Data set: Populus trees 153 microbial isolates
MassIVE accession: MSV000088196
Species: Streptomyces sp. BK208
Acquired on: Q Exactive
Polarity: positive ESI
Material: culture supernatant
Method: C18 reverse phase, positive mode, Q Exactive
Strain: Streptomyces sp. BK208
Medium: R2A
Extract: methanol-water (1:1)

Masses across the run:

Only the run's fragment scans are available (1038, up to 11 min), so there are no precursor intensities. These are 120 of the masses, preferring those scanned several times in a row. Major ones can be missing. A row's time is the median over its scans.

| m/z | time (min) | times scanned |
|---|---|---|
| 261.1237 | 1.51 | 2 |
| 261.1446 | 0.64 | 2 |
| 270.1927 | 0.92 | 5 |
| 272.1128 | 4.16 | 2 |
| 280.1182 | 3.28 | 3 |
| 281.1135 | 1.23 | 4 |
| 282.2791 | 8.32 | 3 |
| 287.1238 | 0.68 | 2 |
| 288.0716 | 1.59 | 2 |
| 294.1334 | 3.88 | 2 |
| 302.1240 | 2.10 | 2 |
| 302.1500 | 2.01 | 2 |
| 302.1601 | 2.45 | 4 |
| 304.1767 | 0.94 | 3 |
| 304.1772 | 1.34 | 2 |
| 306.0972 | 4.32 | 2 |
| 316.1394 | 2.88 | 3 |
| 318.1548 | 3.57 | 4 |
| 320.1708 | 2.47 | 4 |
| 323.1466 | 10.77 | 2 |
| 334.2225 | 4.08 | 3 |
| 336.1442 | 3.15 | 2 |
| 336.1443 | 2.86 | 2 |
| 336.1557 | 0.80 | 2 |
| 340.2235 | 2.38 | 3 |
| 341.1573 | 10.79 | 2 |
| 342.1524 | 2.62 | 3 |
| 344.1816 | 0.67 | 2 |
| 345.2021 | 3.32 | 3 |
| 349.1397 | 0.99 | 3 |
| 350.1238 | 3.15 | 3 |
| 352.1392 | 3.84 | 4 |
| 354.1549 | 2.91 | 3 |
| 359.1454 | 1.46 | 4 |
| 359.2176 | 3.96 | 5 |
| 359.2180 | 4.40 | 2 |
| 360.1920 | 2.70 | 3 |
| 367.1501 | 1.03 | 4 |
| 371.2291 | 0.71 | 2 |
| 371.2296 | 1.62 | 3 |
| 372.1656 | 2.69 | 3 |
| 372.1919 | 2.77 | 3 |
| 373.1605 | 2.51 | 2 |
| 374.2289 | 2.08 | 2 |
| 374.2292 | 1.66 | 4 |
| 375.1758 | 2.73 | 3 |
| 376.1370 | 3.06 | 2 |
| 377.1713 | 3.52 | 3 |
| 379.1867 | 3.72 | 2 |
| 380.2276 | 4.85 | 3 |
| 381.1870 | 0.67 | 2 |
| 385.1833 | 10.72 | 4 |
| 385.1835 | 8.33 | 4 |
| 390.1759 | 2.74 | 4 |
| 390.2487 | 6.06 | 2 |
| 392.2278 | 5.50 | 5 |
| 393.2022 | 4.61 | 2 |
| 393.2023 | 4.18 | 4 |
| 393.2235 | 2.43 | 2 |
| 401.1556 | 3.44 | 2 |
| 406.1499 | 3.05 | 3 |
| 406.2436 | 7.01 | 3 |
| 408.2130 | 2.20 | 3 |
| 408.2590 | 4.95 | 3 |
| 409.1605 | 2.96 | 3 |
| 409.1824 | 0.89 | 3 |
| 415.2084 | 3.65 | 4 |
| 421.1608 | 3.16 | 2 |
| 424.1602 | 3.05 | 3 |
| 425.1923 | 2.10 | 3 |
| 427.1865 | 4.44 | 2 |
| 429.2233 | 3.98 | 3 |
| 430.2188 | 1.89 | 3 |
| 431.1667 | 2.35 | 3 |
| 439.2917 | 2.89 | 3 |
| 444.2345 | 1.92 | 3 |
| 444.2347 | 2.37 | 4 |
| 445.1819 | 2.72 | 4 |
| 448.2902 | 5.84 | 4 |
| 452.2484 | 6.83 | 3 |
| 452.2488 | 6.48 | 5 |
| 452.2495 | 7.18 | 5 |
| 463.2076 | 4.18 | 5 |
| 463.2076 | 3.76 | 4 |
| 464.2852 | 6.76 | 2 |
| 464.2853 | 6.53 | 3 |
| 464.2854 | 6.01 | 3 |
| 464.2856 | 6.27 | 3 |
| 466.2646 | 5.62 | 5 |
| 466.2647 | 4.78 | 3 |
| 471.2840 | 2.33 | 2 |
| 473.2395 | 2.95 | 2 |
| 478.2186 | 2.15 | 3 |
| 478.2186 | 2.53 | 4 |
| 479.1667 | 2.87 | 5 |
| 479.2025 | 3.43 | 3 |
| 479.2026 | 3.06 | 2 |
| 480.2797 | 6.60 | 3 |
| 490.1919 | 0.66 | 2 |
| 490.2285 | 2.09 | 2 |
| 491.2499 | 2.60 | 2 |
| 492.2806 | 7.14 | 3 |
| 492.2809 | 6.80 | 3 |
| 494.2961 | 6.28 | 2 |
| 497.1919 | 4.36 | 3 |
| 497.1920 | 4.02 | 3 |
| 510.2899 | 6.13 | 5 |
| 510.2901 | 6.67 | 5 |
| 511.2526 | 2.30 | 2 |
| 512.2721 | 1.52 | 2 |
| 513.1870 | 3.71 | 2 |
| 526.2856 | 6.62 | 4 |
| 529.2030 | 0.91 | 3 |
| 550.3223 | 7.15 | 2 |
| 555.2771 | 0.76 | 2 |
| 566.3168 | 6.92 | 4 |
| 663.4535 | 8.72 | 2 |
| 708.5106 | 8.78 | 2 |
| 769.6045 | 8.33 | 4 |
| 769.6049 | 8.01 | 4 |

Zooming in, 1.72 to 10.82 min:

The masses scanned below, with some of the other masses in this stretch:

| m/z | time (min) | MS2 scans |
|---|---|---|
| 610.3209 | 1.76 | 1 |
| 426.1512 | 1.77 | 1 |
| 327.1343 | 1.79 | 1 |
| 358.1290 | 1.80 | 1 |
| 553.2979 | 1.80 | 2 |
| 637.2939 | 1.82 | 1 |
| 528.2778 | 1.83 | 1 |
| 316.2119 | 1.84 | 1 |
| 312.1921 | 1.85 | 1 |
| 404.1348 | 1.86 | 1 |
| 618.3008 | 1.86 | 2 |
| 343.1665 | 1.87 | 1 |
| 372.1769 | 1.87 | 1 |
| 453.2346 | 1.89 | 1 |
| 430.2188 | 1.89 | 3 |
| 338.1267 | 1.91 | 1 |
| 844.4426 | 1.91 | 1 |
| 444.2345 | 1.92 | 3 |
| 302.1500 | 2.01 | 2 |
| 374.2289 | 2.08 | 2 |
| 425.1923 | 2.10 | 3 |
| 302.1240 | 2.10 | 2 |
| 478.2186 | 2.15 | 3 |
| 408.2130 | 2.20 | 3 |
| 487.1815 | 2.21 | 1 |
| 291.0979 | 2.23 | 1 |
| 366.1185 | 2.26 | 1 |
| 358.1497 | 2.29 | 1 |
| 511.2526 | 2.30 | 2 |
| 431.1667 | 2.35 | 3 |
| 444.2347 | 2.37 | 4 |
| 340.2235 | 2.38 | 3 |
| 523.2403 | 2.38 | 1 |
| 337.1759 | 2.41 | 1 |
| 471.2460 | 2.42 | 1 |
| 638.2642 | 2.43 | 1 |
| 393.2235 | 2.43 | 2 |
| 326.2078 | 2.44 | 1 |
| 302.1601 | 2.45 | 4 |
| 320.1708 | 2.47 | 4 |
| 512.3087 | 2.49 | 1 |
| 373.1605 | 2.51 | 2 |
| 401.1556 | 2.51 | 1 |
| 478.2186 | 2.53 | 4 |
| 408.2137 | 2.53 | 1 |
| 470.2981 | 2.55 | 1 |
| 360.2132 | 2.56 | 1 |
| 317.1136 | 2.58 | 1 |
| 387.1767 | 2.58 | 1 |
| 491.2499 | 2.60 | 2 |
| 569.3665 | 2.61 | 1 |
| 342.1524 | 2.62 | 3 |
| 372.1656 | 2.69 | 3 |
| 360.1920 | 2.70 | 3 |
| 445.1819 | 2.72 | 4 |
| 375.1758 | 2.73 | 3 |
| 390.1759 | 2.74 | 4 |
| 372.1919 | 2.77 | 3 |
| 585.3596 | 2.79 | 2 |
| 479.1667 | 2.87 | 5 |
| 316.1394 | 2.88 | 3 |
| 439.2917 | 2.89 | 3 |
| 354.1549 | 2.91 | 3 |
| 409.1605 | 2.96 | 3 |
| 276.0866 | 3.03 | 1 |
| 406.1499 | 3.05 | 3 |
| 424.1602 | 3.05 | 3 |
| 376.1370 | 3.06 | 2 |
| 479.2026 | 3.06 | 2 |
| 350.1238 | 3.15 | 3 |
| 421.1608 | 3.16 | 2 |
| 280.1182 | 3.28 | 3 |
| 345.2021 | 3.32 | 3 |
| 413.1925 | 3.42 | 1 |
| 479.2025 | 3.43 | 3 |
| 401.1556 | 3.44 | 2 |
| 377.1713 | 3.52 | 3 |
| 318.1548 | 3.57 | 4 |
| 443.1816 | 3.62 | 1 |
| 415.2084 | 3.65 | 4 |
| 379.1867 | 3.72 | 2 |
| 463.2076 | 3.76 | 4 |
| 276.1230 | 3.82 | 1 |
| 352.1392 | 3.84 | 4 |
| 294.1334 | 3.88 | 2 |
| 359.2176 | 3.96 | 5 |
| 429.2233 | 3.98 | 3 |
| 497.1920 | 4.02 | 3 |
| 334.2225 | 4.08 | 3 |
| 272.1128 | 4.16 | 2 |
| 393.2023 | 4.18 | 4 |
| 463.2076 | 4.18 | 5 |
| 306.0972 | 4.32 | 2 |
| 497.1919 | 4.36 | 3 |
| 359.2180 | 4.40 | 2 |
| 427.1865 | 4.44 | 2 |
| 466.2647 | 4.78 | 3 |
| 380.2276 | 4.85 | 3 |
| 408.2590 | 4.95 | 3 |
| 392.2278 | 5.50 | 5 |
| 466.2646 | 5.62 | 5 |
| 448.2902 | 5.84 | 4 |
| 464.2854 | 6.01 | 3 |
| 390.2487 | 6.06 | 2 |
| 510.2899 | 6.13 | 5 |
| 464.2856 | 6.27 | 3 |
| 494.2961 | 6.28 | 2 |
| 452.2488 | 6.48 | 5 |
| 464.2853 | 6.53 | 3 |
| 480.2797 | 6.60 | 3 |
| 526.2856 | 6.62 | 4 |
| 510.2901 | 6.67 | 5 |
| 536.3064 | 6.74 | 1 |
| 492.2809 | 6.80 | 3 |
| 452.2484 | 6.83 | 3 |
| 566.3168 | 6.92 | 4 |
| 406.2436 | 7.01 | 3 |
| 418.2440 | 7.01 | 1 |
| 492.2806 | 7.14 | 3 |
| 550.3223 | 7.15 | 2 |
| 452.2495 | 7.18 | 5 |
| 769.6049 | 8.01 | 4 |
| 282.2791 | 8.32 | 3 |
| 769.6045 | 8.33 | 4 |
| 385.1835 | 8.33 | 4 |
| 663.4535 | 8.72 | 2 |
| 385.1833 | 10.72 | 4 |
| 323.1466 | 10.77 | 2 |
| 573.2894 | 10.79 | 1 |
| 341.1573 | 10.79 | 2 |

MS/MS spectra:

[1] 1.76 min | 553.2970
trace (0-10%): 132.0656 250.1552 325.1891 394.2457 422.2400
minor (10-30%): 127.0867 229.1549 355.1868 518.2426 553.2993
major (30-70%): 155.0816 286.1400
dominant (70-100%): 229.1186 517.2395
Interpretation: Ion C25H41N6O8+, likely [M+H]+ of C25H40N6O8; structure open.
Peak assignments: 553.2993: C25H41N6O8+ (precursor); 422.2400: C20H32N5O5+; 394.2457: C19H32N5O4+; 355.1868: C17H27N2O6+; 286.1400: C12H20N3O5+; 250.1552: C13H20N3O2+; 229.1549: C11H21N2O3+; 229.1186: C10H17N2O4+; 155.0816: C7H11N2O2+; 132.0656: C5H10NO3+; 127.0867: C6H11N2O+

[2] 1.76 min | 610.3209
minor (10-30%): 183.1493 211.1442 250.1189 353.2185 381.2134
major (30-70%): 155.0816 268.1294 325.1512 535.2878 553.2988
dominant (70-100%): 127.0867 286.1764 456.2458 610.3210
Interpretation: Tentative composition C27H44N7O9+.
Peak assignments: 610.3210: C27H44N7O9+ (precursor); 553.2988: C25H41N6O8+; 535.2878: C25H39N6O7+; 456.2458: C20H34N5O7+; 325.1512: C14H21N4O5+; 286.1764: C13H24N3O4+; 268.1294: C12H18N3O4+; 250.1189: C12H16N3O3+; 211.1442: C11H19N2O2+; 183.1493: C10H19N2O+; 155.0816: C7H11N2O2+; 127.0867: C6H11N2O+

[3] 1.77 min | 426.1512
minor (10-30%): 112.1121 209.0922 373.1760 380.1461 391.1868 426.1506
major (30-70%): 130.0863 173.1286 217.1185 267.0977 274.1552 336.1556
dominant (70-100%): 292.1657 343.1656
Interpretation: Precursor loses CH2O2 to 380.1461. Fragments with one fitting formula: 173.1286 C8H17N2O2+, 130.0863 C6H12NO2+, 112.1121 C7H14N+. Formula candidates: C19H28N3O4S2+ 0.32.

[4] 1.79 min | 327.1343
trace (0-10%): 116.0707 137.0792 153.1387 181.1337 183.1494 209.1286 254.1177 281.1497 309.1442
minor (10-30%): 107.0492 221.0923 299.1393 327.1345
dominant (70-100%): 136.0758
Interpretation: [M+H]+ of C18H18N2O4; a weak lead is O=C1NC(Cc2ccc(O)cc2)C(=O)NC1Cc1ccc(O)cc1 or something close to it.
Peak assignments: 327.1345: C18H19N2O4+ (precursor); 299.1393: C17H19N2O3+; 254.1177: C16H16NO2+; 221.0923: C11H13N2O3+; 136.0758: C8H10NO+; 116.0707: C5H10NO2+; 107.0492: C7H7O+

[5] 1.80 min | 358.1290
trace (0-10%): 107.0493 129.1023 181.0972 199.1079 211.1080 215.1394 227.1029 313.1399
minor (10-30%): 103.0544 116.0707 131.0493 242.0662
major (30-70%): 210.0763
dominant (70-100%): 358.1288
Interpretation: Ion C19H20NO6+, likely [M+H]+ of C19H19NO6; structure open.
Peak assignments: 358.1288: C19H20NO6+ (precursor); 242.0662: C10H12NO6+; 210.0763: C10H12NO4+; 131.0493: C9H7O+; 116.0707: C5H10NO2+; 107.0493: C7H7O+; 103.0544: C8H7+

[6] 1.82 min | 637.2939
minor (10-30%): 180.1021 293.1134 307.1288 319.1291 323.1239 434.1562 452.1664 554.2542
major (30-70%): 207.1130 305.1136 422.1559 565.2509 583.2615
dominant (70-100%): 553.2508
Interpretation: Precursor loses 3 H2O to 583.2615.

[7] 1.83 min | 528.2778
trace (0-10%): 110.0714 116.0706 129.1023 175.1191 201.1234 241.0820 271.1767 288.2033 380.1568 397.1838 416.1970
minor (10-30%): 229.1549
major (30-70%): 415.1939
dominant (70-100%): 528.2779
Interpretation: Ion C22H38N7O8+, likely [M+H]+ of C22H37N7O8; structure open.
Peak assignments: 528.2779: C22H38N7O8+ (precursor); 415.1939: C16H27N6O7+; 397.1838: C16H25N6O6+; 380.1568: C16H22N5O6+; 288.2033: C12H26N5O3+; 271.1767: C12H23N4O3+; 241.0820: C10H13N2O5+; 229.1549: C11H21N2O3+; 201.1234: C9H17N2O3+; 175.1191: C6H15N4O2+; 129.1023: C6H13N2O+; 116.0706: C5H10NO2+; 110.0714: C5H8N3+

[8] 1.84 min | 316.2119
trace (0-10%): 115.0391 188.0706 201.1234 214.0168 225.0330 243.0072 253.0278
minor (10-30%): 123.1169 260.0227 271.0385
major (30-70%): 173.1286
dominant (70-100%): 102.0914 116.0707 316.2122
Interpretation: Tentative composition C16H30NO5+.
Peak assignments: 316.2122: C16H30NO5+ (precursor); 123.1169: C9H15+; 116.0707: C5H10NO2+; 102.0914: C5H12NO+
Ranked candidates for C16H29NO5 [M+H]+: 18% COC(=O)CCC(=O)OCCN1C(C)(C)CC(O)CC1(C)C; 82% none of these

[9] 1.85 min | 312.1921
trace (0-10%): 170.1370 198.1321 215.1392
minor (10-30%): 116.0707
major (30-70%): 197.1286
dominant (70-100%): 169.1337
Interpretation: [M+H]+ of C15H25N3O4; a weak lead is Pro-Val-Pro, CC(C)C(NC(=O)C1CCCN1)C(=O)N1CCCC1C(=O)O or something close to it. Likely class: Carboxylic acids and derivatives.
Peak assignments: 197.1286: C10H17N2O2+; 169.1337: C9H17N2O+; 116.0707: C5H10NO2+
Ranked candidates for C15H25N3O4 [M+H]+: 30% Pro-Val-Pro, CC(C)C(NC(=O)C1CCCN1)C(=O)N1CCCC1C(=O)O; 11% Val-pro-pro, CC(C)C(N)C(=O)N1CCCC1C(=O)N1CCCC1C(=O)O; 59% none of these

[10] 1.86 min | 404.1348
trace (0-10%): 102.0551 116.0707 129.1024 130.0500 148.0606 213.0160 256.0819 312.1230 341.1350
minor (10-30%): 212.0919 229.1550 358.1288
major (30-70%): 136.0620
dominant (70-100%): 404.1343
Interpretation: Tentative composition C14H23N5O7P+. A better scan would help confirm this.
Peak assignments: 404.1343: C14H23N5O7P+ (precursor); 358.1288: C13H21N5O5P+; 312.1230: C12H19N5O3P+; 229.1550: C11H21N2O3+; 213.0160: C5H10O7P+; 212.0919: C10H14NO4+; 148.0606: C5H10NO4+; 136.0620: C5H6N5+; 130.0500: C5H8NO3+; 129.1024: C6H13N2O+; 116.0707: C5H10NO2+; 102.0551: C4H8NO2+

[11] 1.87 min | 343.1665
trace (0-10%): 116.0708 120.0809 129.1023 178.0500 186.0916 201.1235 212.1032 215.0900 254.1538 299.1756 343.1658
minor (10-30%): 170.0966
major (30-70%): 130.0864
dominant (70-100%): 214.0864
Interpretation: Fragments with one fitting formula: 170.0966 C12H12N+, 130.0864 C6H12NO2+, 116.0708 C5H10NO2+. Formula candidates: C19H23N2O4+ 0.11.

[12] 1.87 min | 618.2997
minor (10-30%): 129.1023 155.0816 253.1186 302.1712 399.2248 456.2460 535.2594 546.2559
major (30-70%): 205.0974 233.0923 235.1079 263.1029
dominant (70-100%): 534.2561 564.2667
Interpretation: Precursor loses 3 H2O to 564.2667, C6H10O5 to 456.2460. Fragments with one fitting formula: 155.0816 C7H11N2O2+, 129.1023 C6H13N2O+.

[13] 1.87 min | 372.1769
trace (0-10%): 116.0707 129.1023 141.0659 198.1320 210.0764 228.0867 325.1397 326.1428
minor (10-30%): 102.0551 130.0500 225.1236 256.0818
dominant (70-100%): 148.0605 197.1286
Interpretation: Ion C16H26N3O7+, likely [M+H]+ of C16H25N3O7; structure open.
Peak assignments: 325.1397: C15H21N2O6+; 256.0818: C11H14NO6+; 228.0867: C10H14NO5+; 225.1236: C11H17N2O3+; 210.0764: C10H12NO4+; 197.1286: C10H17N2O2+; 148.0605: C5H10NO4+; 130.0500: C5H8NO3+; 129.1023: C6H13N2O+; 116.0707: C5H10NO2+; 102.0551: C4H8NO2+
Ranked candidates for C16H25N3O7 [M+H]+: 11% CC(C)CC(NC(=O)C1CCC(=O)N1)C(=O)NC(CCC(=O)O)C(=O)O (in silico); 3% CCC(C)C(NC(=O)C1CCC(=O)N1)C(=O)NC(CCC(=O)O)C(=O)O (in silico); 86% none of these

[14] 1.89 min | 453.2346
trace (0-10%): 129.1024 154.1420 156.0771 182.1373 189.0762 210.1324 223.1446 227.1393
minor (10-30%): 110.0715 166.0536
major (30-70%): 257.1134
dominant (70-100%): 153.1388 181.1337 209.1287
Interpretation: Ion C21H33N4O7+, likely [M+H]+ of C21H32N4O7; structure open.
Peak assignments: 257.1134: C11H17N2O5+; 227.1393: C11H19N2O3+; 223.1446: C12H19N2O2+; 209.1287: C11H17N2O2+; 189.0762: C8H13O5+; 181.1337: C10H17N2O+; 166.0536: C11H6N2+•; 156.0771: C6H10N3O2+; 153.1388: C9H17N2+; 129.1024: C6H13N2O+; 110.0715: C5H8N3+

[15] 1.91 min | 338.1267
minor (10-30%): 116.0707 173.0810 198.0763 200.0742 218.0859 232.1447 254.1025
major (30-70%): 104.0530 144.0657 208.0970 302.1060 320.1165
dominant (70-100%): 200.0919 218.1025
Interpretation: Ion C13H24NO7S+, likely [M+H]+ of C13H23NO7S; structure open.
Peak assignments: 320.1165: C13H22NO6S+; 302.1060: C13H20NO5S+; 254.1025: C12H16NO5+; 218.1025: C9H16NO5+; 208.0970: C11H14NO3+; 200.0919: C9H14NO4+; 200.0742: C9H14NO2S+; 198.0763: C9H12NO4+; 173.0810: C8H13O4+; 144.0657: C6H10NO3+; 116.0707: C5H10NO2+; 104.0530: C4H10NS+

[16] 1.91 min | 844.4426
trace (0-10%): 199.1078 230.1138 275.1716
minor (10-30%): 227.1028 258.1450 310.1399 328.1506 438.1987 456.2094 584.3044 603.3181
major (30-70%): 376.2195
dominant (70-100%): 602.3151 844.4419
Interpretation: Tentative composition C36H62N9O14+.
Peak assignments: 844.4419: C36H62N9O14+ (precursor); 328.1506: C14H22N3O6+; 310.1399: C14H20N3O5+; 275.1716: C11H23N4O4+; 258.1450: C11H20N3O4+; 230.1138: C9H16N3O4+; 227.1028: C10H15N2O4+; 199.1078: C9H15N2O3+

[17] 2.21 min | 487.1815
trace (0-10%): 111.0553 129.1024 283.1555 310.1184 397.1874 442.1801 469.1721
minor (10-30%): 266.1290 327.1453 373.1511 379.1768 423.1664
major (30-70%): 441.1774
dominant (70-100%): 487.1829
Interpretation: Ion C23H27N4O8+, likely [M+H]+ of C23H26N4O8; structure open.
Peak assignments: 487.1829: C23H27N4O8+ (precursor); 469.1721: C23H25N4O7+; 441.1774: C22H25N4O6+; 423.1664: C22H23N4O5+; 397.1874: C21H25N4O4+; 373.1511: C18H21N4O5+; 310.1184: C17H16N3O3+; 283.1555: C16H19N4O+; 266.1290: C16H16N3O+; 129.1024: C6H13N2O+; 111.0553: C5H7N2O+

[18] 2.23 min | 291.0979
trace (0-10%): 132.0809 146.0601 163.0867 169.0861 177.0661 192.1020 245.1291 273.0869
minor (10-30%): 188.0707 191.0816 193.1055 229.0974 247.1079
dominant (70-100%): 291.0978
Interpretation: Ion C14H15N2O5+, likely [M+H]+ of C14H14N2O5; structure open.
Peak assignments: 291.0978: C14H15N2O5+ (precursor); 273.0869: C14H13N2O4+; 247.1079: C13H15N2O3+; 229.0974: C13H13N2O2+; 192.1020: C11H14NO2+; 191.0816: C10H11N2O2+; 188.0707: C11H10NO2+; 177.0661: C9H9N2O2+; 163.0867: C9H11N2O+; 146.0601: C9H8NO+; 132.0809: C9H10N+

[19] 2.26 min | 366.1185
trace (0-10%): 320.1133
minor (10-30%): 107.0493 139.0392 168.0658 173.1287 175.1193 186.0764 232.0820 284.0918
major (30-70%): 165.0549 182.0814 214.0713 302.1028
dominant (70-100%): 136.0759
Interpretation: Ion formula C17H20NO8+; adduct and structure open.
Peak assignments: 320.1133: C16H18NO6+; 302.1028: C16H16NO5+; 284.0918: C16H14NO4+; 232.0820: C9H14NO6+; 214.0713: C9H12NO5+; 186.0764: C8H12NO4+; 182.0814: C9H12NO3+; 168.0658: C8H10NO3+; 165.0549: C9H9O3+; 139.0392: C7H7O3+; 136.0759: C8H10NO+; 107.0493: C7H7O+

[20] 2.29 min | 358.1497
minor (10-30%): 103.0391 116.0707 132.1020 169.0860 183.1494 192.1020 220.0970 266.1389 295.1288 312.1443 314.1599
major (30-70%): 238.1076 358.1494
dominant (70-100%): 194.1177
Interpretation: Ion formula C16H24NO8+; adduct and structure open.
Peak assignments: 358.1494: C16H24NO8+ (precursor); 314.1599: C15H24NO6+; 312.1443: C15H22NO6+; 266.1389: C14H20NO4+; 238.1076: C12H16NO4+; 220.0970: C12H14NO3+; 194.1177: C11H16NO2+; 192.1020: C11H14NO2+; 169.0860: C9H13O3+; 132.1020: C6H14NO2+; 116.0707: C5H10NO2+; 103.0391: C4H7O3+

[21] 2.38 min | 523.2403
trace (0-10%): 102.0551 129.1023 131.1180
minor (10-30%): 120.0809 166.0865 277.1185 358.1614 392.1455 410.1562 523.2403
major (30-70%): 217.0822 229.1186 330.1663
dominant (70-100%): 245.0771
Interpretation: Ion C24H35N4O9+, likely [M+H]+ of C24H34N4O9; structure open.
Peak assignments: 523.2403: C24H35N4O9+ (precursor); 410.1562: C18H24N3O8+; 392.1455: C18H22N3O7+; 358.1614: C15H24N3O7+; 330.1663: C14H24N3O6+; 277.1185: C14H17N2O4+; 245.0771: C9H13N2O6+; 229.1186: C10H17N2O4+; 217.0822: C8H13N2O5+; 166.0865: C9H12NO2+; 131.1180: C6H15N2O+; 129.1023: C6H13N2O+; 120.0809: C8H10N+; 102.0551: C4H8NO2+

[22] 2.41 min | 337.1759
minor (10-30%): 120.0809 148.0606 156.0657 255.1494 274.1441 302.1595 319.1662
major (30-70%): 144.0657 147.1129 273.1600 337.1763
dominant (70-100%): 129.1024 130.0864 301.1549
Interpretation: Ion C17H25N2O5+, likely [M+H]+ of C17H24N2O5; structure open.
Peak assignments: 337.1763: C17H25N2O5+ (precursor); 319.1662: C17H23N2O4+; 301.1549: C17H21N2O3+; 274.1441: C16H20NO3+; 273.1600: C16H21N2O2+; 255.1494: C16H19N2O+; 156.0657: C7H10NO3+; 148.0606: C5H10NO4+; 147.1129: C6H15N2O2+; 144.0657: C6H10NO3+; 130.0864: C6H12NO2+; 129.1024: C6H13N2O+; 120.0809: C8H10N+

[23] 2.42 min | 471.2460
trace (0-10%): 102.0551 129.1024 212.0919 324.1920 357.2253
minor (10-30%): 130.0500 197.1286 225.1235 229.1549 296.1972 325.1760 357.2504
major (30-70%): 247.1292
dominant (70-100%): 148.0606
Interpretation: Ion C21H35N4O8+, likely [M+H]+ of C21H34N4O8; structure open.
Peak assignments: 357.2504: C17H33N4O4+; 325.1760: C16H25N2O5+; 324.1920: C16H26N3O4+; 296.1972: C15H26N3O3+; 247.1292: C10H19N2O5+; 229.1549: C11H21N2O3+; 225.1235: C11H17N2O3+; 212.0919: C10H14NO4+; 197.1286: C10H17N2O2+; 148.0606: C5H10NO4+; 130.0500: C5H8NO3+; 129.1024: C6H13N2O+; 102.0551: C4H8NO2+

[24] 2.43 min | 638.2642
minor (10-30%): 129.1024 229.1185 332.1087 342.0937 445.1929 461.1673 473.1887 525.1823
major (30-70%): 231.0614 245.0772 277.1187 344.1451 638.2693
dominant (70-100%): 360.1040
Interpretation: Ion C28H40N5O12+, likely [M+H]+ of C28H39N5O12; structure open.
Peak assignments: 638.2693: C28H40N5O12+ (precursor); 525.1823: C22H29N4O11+; 473.1887: C19H29N4O10+; 445.1929: C18H29N4O9+; 360.1040: C13H18N3O9+; 344.1451: C14H22N3O7+; 342.0937: C13H16N3O8+; 332.1087: C12H18N3O8+; 277.1187: C14H17N2O4+; 245.0772: C9H13N2O6+; 231.0614: C8H11N2O6+; 229.1185: C10H17N2O4+; 129.1024: C6H13N2O+

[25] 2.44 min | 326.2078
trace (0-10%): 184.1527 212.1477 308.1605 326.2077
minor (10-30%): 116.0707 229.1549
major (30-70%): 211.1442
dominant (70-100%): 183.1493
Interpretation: Ion C16H28N3O4+, likely [M+H]+ of C16H27N3O4; structure open.
Peak assignments: 326.2077: C16H28N3O4+ (precursor); 229.1549: C11H21N2O3+; 211.1442: C11H19N2O2+; 183.1493: C10H19N2O+; 116.0707: C5H10NO2+
Ranked candidates for C16H27N3O4 [M+H]+: 47% Pro-Ile-Pro, CCC(C)C(NC(=O)C1CCCN1)C(=O)N1CCCC1C(=O)O; 14% Pro-Leu-Pro, CC(C)CC(NC(=O)C1CCCN1)C(=O)N1CCCC1C(=O)O; 39% none of these

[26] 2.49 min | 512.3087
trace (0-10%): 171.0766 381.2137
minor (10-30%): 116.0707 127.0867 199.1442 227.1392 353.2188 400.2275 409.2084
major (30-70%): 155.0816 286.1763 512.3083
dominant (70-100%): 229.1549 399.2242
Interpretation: Ion C24H42N5O7+, likely [M+H]+ of C24H41N5O7; structure open.
Peak assignments: 512.3083: C24H42N5O7+ (precursor); 409.2084: C19H29N4O6+; 399.2242: C18H31N4O6+; 381.2137: C18H29N4O5+; 353.2188: C17H29N4O4+; 286.1763: C13H24N3O4+; 229.1549: C11H21N2O3+; 227.1392: C11H19N2O3+; 199.1442: C10H19N2O2+; 171.0766: C7H11N2O3+; 155.0816: C7H11N2O2+; 127.0867: C6H11N2O+; 116.0707: C5H10NO2+

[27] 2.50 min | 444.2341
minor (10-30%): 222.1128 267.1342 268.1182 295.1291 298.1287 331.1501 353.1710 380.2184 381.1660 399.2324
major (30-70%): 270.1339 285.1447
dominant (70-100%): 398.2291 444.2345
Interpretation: Ion C20H34N3O8+, likely [M+H]+ of C20H33N3O8; structure open. Likely class: Carboxylic acids and derivatives.
Peak assignments: 444.2345: C20H34N3O8+ (precursor); 398.2291: C19H32N3O6+; 381.1660: C18H25N2O7+; 380.2184: C19H30N3O5+; 353.1710: C17H25N2O6+; 331.1501: C14H23N2O7+; 298.1287: C14H20NO6+; 295.1291: C14H19N2O5+; 285.1447: C13H21N2O5+; 270.1339: C13H20NO5+; 268.1182: C13H18NO5+; 267.1342: C13H19N2O4+; 222.1128: C12H16NO3+

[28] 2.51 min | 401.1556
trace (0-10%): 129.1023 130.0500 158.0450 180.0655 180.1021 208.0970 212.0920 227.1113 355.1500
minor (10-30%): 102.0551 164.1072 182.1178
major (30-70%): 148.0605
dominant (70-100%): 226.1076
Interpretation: Ion C17H25N2O9+, likely [M+H]+ of C17H24N2O9; structure open.
Peak assignments: 355.1500: C16H23N2O7+; 226.1076: C11H16NO4+; 212.0920: C10H14NO4+; 208.0970: C11H14NO3+; 182.1178: C10H16NO2+; 180.1021: C10H14NO2+; 164.1072: C10H14NO+; 158.0450: C6H8NO4+; 148.0605: C5H10NO4+; 130.0500: C5H8NO3+; 102.0551: C4H8NO2+

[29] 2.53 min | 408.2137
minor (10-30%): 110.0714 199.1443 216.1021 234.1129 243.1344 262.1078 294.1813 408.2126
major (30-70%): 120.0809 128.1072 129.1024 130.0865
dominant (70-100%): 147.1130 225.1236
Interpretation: Ion C20H30N3O6+, likely [M+H]+ of C20H29N3O6; structure open.
Peak assignments: 408.2126: C20H30N3O6+ (precursor); 294.1813: C15H24N3O3+; 262.1078: C14H16NO4+; 243.1344: C11H19N2O4+; 234.1129: C13H16NO3+; 225.1236: C11H17N2O3+; 216.1021: C13H14NO2+; 199.1443: C10H19N2O2+; 147.1130: C6H15N2O2+; 130.0865: C6H12NO2+; 129.1024: C6H13N2O+; 128.1072: C7H14NO+; 120.0809: C8H10N+; 110.0714: C5H8N3+

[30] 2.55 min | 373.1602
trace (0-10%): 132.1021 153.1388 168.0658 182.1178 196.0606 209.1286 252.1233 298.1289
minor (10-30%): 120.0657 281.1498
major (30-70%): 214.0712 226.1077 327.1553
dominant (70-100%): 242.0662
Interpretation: Ion C16H25N2O8+, likely [M+H]+ of C16H24N2O8; structure open.
Peak assignments: 327.1553: C15H23N2O6+; 298.1289: C14H20NO6+; 281.1498: C14H21N2O4+; 252.1233: C13H18NO4+; 242.0662: C10H12NO6+; 226.1077: C11H16NO4+; 214.0712: C9H12NO5+; 209.1286: C11H17N2O2+; 196.0606: C9H10NO4+; 182.1178: C10H16NO2+; 168.0658: C8H10NO3+; 153.1388: C9H17N2+; 132.1021: C6H14NO2+; 120.0657: C4H10NO3+

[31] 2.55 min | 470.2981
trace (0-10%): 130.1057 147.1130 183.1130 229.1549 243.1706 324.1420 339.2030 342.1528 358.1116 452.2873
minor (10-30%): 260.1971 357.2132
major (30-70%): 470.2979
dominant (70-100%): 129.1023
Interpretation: Ion formula C22H40N5O6+; adduct and structure open.
Peak assignments: 470.2979: C22H40N5O6+ (precursor); 452.2873: C22H38N5O5+; 357.2132: C16H29N4O5+; 339.2030: C16H27N4O4+; 260.1971: C12H26N3O3+; 129.1023: C6H13N2O+

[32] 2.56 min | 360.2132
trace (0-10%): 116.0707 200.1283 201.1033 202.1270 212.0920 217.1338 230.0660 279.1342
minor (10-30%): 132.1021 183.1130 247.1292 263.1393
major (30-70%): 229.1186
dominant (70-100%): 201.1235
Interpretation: Ion C16H30N3O6+, likely [M+H]+ of C16H29N3O6; structure open.
Peak assignments: 279.1342: C14H19N2O4+; 263.1393: C14H19N2O3+; 247.1292: C10H19N2O5+; 230.0660: C9H12NO6+; 229.1186: C10H17N2O4+; 217.1338: C13H17N2O+; 201.1235: C9H17N2O3+; 200.1283: C10H18NO3+; 183.1130: C9H15N2O2+; 132.1021: C6H14NO2+; 116.0707: C5H10NO2+

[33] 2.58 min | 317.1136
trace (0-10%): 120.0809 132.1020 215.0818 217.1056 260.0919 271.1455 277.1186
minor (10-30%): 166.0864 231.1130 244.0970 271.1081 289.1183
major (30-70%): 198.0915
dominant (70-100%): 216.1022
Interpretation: Ion C16H17N2O5+; neutral C16H16N2O5, RDBE 10; structure open.
Peak assignments: 289.1183: C15H17N2O4+; 271.1081: C15H15N2O3+; 260.0919: C14H14NO4+; 244.0970: C14H14NO3+; 231.1130: C13H15N2O2+; 216.1022: C13H14NO2+; 215.0818: C12H11N2O2+; 198.0915: C13H12NO+; 166.0864: C9H12NO2+; 120.0809: C8H10N+

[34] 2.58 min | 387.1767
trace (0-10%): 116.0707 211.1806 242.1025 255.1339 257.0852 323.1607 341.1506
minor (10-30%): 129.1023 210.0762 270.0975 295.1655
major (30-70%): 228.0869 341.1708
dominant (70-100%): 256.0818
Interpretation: Ion C17H27N2O8+, likely [M+H]+ of C17H26N2O8; structure open.
Peak assignments: 341.1708: C16H25N2O6+; 323.1607: C16H23N2O5+; 295.1655: C15H23N2O4+; 270.0975: C12H16NO6+; 256.0818: C11H14NO6+; 255.1339: C12H19N2O4+; 242.1025: C11H16NO5+; 228.0869: C10H14NO5+; 211.1806: C12H23N2O+; 210.0762: C10H12NO4+; 129.1023: C6H13N2O+; 116.0707: C5H10NO2+

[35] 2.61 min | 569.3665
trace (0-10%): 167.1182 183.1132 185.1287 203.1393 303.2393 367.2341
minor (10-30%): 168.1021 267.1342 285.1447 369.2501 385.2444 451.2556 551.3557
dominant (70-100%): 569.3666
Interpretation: Ion C27H49N6O7+, likely [M+H]+ of C27H48N6O7; structure open.
Peak assignments: 569.3666: C27H49N6O7+ (precursor); 551.3557: C27H47N6O6+; 451.2556: C22H35N4O6+; 385.2444: C18H33N4O5+; 369.2501: C18H33N4O4+; 367.2341: C18H31N4O4+; 303.2393: C14H31N4O3+; 285.1447: C13H21N2O5+; 267.1342: C13H19N2O4+; 203.1393: C9H19N2O3+; 185.1287: C9H17N2O2+; 183.1132: C9H15N2O2+; 168.1021: C9H14NO2+; 167.1182: C9H15N2O+

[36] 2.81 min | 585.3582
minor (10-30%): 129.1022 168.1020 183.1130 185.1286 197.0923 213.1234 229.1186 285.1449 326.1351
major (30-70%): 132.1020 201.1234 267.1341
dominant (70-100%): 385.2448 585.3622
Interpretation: Ion C27H49N6O8+, likely [M+H]+ of C27H48N6O8; structure open.
Peak assignments: 585.3622: C27H49N6O8+ (precursor); 385.2448: C18H33N4O5+; 326.1351: C14H20N3O6+; 285.1449: C13H21N2O5+; 267.1341: C13H19N2O4+; 229.1186: C10H17N2O4+; 213.1234: C10H17N2O3+; 201.1234: C9H17N2O3+; 197.0923: C9H13N2O3+; 185.1286: C9H17N2O2+; 183.1130: C9H15N2O2+; 168.1020: C9H14NO2+; 132.1020: C6H14NO2+; 129.1022: C6H13N2O+

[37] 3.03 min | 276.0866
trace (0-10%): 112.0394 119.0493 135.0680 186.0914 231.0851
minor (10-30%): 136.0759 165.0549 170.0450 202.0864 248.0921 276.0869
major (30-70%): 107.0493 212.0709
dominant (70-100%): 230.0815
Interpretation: Ion formula C14H14NO5+; adduct and structure open.
Peak assignments: 276.0869: C14H14NO5+ (precursor); 248.0921: C13H14NO4+; 230.0815: C13H12NO3+; 212.0709: C13H10NO2+; 202.0864: C12H12NO2+; 186.0914: C12H12NO+; 170.0450: C7H8NO4+; 165.0549: C9H9O3+; 136.0759: C8H10NO+; 119.0493: C8H7O+; 112.0394: C5H6NO2+; 107.0493: C7H7O+

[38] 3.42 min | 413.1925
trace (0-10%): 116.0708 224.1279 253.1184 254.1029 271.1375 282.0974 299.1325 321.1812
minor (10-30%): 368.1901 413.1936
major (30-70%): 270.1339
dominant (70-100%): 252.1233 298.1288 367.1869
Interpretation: Ion C19H29N2O8+, likely [M+H]+ of C19H28N2O8; structure open.
Peak assignments: 413.1936: C19H29N2O8+ (precursor); 367.1869: C18H27N2O6+; 298.1288: C14H20NO6+; 270.1339: C13H20NO5+; 253.1184: C12H17N2O4+; 252.1233: C13H18NO4+; 116.0708: C5H10NO2+

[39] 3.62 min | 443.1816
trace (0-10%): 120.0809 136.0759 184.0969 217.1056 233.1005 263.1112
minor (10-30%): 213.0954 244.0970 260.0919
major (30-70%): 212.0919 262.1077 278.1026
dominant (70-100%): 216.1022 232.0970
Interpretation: Ion C23H27N2O7+, likely [M+H]+ of C23H26N2O7; structure open. Likely class: Carboxylic acids and derivatives.
Peak assignments: 278.1026: C14H16NO5+; 262.1077: C14H16NO4+; 260.0919: C14H14NO4+; 244.0970: C14H14NO3+; 232.0970: C13H14NO3+; 216.1022: C13H14NO2+; 212.0919: C10H14NO4+; 184.0969: C9H14NO3+; 136.0759: C8H10NO+; 120.0809: C8H10N+

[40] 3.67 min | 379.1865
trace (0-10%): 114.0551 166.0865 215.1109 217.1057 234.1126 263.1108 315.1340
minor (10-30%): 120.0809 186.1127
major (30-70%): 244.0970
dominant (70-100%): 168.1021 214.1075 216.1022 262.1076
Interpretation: Ion C19H27N2O6+, likely [M+H]+ of C19H26N2O6; structure open.
Peak assignments: 315.1340: C17H19N2O4+; 262.1076: C14H16NO4+; 244.0970: C14H14NO3+; 234.1126: C13H16NO3+; 216.1022: C13H14NO2+; 214.1075: C10H16NO4+; 186.1127: C9H16NO3+; 168.1021: C9H14NO2+; 166.0865: C9H12NO2+; 120.0809: C8H10N+; 114.0551: C5H8NO2+

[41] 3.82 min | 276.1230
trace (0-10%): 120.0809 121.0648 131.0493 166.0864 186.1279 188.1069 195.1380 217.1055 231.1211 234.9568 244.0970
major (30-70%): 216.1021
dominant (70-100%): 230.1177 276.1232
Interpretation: Ion C15H18NO4+, likely [M+H]+ of C15H17NO4; structure open.
Peak assignments: 276.1232: C15H18NO4+ (precursor); 244.0970: C14H14NO3+; 230.1177: C14H16NO2+; 216.1021: C13H14NO2+; 121.0648: C8H9O+

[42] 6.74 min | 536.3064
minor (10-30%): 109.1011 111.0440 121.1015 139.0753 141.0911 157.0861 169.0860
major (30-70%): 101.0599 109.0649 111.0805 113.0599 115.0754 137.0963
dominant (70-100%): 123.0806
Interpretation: Tentative composition C25H46NO11+.
Peak assignments: 169.0860: C9H13O3+; 157.0861: C8H13O3+; 141.0911: C8H13O2+; 139.0753: C8H11O2+; 137.0963: C9H13O+; 123.0806: C8H11O+; 121.1015: C9H13+; 115.0754: C6H11O2+; 113.0599: C6H9O2+; 111.0805: C7H11O+; 111.0440: C6H7O2+; 109.1011: C8H13+; 109.0649: C7H9O+; 101.0599: C5H9O2+

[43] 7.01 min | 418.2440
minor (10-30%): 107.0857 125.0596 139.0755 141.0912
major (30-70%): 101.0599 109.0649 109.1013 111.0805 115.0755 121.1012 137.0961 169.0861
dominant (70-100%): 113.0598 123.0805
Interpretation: Tentative composition C20H36NO8+.
Peak assignments: 169.0861: C9H13O3+; 141.0912: C8H13O2+; 139.0755: C8H11O2+; 137.0961: C9H13O+; 125.0596: C7H9O2+; 123.0805: C8H11O+; 121.1012: C9H13+; 115.0755: C6H11O2+; 113.0598: C6H9O2+; 111.0805: C7H11O+; 109.1013: C8H13+; 109.0649: C7H9O+; 107.0857: C8H11+; 101.0599: C5H9O2+

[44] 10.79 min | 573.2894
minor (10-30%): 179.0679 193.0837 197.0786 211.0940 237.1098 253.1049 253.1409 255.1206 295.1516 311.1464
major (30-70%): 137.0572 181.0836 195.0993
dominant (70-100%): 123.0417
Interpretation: Formula candidates: C26H46NaO12+ 0.23.

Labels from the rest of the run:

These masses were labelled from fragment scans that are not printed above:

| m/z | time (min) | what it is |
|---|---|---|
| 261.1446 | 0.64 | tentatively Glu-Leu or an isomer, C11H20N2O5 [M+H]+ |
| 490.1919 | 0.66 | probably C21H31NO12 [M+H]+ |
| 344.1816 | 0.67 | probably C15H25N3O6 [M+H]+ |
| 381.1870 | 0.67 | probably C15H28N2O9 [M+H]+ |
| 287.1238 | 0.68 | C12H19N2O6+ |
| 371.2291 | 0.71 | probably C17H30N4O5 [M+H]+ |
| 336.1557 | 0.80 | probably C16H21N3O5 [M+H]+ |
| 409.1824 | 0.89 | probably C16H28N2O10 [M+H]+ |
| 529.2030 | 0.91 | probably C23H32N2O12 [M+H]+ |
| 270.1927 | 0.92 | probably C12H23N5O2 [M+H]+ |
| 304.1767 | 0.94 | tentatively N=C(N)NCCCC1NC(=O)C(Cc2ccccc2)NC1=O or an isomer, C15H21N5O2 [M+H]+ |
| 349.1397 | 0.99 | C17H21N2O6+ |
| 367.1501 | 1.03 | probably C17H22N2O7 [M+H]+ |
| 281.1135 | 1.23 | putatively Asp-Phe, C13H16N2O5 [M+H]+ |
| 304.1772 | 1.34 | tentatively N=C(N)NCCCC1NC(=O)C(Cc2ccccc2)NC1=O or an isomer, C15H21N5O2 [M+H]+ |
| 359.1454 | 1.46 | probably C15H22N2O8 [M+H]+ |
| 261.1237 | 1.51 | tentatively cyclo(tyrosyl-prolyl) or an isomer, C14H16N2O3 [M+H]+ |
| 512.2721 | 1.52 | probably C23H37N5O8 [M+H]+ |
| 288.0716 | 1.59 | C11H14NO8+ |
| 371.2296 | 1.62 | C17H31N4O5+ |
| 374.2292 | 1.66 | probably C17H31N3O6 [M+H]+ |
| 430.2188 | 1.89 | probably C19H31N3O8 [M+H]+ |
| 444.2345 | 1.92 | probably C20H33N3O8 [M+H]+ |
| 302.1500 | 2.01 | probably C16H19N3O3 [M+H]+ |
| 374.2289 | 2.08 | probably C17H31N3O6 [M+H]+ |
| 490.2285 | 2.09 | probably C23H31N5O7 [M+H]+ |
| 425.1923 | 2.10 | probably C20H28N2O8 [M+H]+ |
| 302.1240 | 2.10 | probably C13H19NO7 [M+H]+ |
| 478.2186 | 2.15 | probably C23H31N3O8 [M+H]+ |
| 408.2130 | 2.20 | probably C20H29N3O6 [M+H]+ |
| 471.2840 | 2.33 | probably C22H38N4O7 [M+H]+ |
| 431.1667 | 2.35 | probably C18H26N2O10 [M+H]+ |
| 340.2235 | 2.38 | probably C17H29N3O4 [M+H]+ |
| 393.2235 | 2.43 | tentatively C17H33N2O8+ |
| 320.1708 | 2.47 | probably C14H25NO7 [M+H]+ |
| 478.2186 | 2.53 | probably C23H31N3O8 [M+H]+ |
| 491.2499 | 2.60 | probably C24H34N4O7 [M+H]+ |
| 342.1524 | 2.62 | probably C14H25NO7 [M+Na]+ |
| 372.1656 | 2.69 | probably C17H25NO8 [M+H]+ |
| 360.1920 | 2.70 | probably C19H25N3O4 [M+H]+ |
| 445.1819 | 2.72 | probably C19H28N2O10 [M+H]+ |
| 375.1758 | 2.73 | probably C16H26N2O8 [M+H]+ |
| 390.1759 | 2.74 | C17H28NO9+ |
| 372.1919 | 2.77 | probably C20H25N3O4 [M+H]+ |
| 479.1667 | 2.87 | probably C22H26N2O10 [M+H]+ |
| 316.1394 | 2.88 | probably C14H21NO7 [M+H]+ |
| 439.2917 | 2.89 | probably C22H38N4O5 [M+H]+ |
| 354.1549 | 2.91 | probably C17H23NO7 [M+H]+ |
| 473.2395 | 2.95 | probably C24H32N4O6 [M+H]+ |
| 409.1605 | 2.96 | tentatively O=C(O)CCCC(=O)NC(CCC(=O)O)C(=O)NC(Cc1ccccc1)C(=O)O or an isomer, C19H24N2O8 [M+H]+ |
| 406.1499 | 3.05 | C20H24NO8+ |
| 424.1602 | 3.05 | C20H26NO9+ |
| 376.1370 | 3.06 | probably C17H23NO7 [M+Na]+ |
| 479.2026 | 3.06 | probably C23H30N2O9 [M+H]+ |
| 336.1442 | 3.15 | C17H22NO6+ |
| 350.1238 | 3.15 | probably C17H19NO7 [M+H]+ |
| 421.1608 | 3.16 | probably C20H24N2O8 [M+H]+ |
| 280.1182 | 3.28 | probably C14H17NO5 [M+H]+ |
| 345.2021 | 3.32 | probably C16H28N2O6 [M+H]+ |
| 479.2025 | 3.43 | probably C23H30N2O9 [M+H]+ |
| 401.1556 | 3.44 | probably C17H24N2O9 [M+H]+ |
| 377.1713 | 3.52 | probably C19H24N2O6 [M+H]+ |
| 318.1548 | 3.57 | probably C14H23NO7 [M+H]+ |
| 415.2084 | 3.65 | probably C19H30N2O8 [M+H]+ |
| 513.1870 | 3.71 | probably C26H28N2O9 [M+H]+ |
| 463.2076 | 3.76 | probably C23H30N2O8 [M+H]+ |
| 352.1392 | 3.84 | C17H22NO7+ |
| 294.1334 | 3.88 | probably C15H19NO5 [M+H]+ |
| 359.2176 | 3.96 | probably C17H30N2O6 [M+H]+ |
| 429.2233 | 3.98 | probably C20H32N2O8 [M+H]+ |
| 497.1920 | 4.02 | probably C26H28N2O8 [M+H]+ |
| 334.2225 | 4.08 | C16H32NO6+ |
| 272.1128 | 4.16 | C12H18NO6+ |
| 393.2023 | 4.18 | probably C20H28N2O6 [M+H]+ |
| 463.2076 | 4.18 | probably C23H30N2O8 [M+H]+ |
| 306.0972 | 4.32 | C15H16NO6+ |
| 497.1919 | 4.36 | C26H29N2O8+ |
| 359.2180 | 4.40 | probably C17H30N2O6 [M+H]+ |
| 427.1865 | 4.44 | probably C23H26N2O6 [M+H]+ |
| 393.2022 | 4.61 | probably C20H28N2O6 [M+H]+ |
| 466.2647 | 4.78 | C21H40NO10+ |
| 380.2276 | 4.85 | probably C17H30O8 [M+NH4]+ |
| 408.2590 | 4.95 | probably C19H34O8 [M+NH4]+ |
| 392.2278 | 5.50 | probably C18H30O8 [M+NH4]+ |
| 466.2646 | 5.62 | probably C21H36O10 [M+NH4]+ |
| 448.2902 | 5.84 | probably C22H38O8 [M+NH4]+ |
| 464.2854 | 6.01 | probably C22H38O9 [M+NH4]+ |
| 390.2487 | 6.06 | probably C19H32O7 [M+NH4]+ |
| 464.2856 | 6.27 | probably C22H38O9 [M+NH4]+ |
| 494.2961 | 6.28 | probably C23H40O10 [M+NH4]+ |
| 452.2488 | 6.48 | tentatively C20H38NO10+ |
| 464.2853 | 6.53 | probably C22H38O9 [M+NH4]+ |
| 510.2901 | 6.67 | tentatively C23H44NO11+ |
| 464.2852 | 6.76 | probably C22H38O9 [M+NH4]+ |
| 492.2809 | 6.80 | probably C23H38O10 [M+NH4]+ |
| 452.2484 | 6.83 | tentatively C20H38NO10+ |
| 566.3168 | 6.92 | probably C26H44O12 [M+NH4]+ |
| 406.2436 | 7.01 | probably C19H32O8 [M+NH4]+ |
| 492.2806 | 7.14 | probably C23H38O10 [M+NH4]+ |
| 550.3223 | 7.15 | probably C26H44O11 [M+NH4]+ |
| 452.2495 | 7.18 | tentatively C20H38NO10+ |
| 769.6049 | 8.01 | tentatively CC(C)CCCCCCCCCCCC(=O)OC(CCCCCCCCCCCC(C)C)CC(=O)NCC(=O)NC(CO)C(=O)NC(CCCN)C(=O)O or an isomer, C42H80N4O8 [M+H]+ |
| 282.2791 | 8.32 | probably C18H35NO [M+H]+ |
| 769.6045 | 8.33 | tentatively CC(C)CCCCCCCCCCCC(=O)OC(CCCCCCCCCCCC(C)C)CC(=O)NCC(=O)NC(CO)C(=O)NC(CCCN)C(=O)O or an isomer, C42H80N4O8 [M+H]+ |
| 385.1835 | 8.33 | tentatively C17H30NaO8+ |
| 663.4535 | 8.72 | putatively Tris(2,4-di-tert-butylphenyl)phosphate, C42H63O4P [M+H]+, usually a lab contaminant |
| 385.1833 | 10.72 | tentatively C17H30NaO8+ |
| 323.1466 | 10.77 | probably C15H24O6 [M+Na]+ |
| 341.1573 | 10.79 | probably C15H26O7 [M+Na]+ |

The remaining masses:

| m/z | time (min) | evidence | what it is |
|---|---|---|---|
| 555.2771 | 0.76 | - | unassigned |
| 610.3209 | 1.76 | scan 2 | tentatively C27H44N7O9+ |
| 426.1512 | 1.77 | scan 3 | unassigned |
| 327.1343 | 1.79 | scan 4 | tentatively O=C1NC(Cc2ccc(O)cc2)C(=O)NC1Cc1ccc(O)cc1 or an isomer, C18H18N2O4 [M+H]+ |
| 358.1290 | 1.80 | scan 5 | probably C19H19NO6 [M+H]+ |
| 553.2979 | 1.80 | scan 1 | probably C25H40N6O8 [M+H]+ |
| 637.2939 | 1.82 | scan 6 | unassigned |
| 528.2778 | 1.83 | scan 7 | probably C22H37N7O8 [M+H]+ |
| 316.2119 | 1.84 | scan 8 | tentatively C16H30NO5+ |
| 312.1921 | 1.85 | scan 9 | tentatively Pro-Val-Pro or an isomer, C15H25N3O4 [M+H]+ |
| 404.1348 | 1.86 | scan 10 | tentatively C14H23N5O7P+ |
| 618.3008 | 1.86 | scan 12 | unassigned |
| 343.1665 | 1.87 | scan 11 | unassigned |
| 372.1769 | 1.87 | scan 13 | probably C16H25N3O7 [M+H]+ |
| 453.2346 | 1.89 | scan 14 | probably C21H32N4O7 [M+H]+ |
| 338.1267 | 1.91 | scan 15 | probably C13H23NO7S [M+H]+ |
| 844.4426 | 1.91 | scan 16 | tentatively C36H62N9O14+ |
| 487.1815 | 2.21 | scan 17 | probably C23H26N4O8 [M+H]+ |
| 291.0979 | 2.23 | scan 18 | probably C14H14N2O5 [M+H]+ |
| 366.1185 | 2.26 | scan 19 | C17H20NO8+ |
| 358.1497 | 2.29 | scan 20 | C16H24NO8+ |
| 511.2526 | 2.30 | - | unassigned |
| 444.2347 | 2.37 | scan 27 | probably C20H33N3O8 [M+H]+ |
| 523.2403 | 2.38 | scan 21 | probably C24H34N4O9 [M+H]+ |
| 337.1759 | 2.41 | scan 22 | probably C17H24N2O5 [M+H]+ |
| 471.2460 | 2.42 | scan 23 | probably C21H34N4O8 [M+H]+ |
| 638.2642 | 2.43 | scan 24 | probably C28H39N5O12 [M+H]+ |
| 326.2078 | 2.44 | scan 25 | probably C16H27N3O4 [M+H]+ |
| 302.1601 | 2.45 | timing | probably [M+H-H2O]+ of the molecule that gives 320.1708 (C14H25NO7) |
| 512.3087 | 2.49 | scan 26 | probably C24H41N5O7 [M+H]+ |
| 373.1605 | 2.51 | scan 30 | probably C16H24N2O8 [M+H]+ |
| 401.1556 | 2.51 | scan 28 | probably C17H24N2O9 [M+H]+ |
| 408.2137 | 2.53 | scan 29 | probably C20H29N3O6 [M+H]+ |
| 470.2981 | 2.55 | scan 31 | C22H40N5O6+ |
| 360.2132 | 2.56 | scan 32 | probably C16H29N3O6 [M+H]+ |
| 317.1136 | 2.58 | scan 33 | C16H17N2O5+ |
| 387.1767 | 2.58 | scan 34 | probably C17H26N2O8 [M+H]+ |
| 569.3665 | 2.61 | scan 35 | probably C27H48N6O7 [M+H]+ |
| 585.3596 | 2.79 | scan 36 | probably C27H48N6O8 [M+H]+ |
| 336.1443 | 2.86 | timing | probably [M+H-H2O]+ of the molecule that gives 354.1549 (C17H23NO7) |
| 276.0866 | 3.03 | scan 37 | C14H14NO5+ |
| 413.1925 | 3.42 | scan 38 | probably C19H28N2O8 [M+H]+ |
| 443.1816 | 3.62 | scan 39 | probably C23H26N2O7 [M+H]+ |
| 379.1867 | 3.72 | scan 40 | probably C19H26N2O6 [M+H]+ |
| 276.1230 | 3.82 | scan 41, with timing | probably [M+H-H2O]+ of the molecule that gives 294.1334 (C15H19NO5) |
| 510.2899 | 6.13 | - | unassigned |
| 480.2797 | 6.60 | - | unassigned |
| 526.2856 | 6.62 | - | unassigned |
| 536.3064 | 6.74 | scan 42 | tentatively C25H46NO11+ |
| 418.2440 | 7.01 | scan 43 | tentatively C20H36NO8+ |
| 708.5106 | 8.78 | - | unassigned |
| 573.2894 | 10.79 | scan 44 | unassigned |

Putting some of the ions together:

- At 2.47 min, 2 masses probably come from one molecule, C14H25NO7: 320.1708 [M+H]+ and 302.1601 [M+H-H2O]+.
- At 2.91 min, 2 masses probably come from one molecule, C17H23NO7: 354.1549 [M+H]+ and 336.1443 [M+H-H2O]+.
- At 3.88 min, 2 masses probably come from one molecule, C15H19NO5: 294.1334 [M+H]+ and 276.1230 [M+H-H2O]+.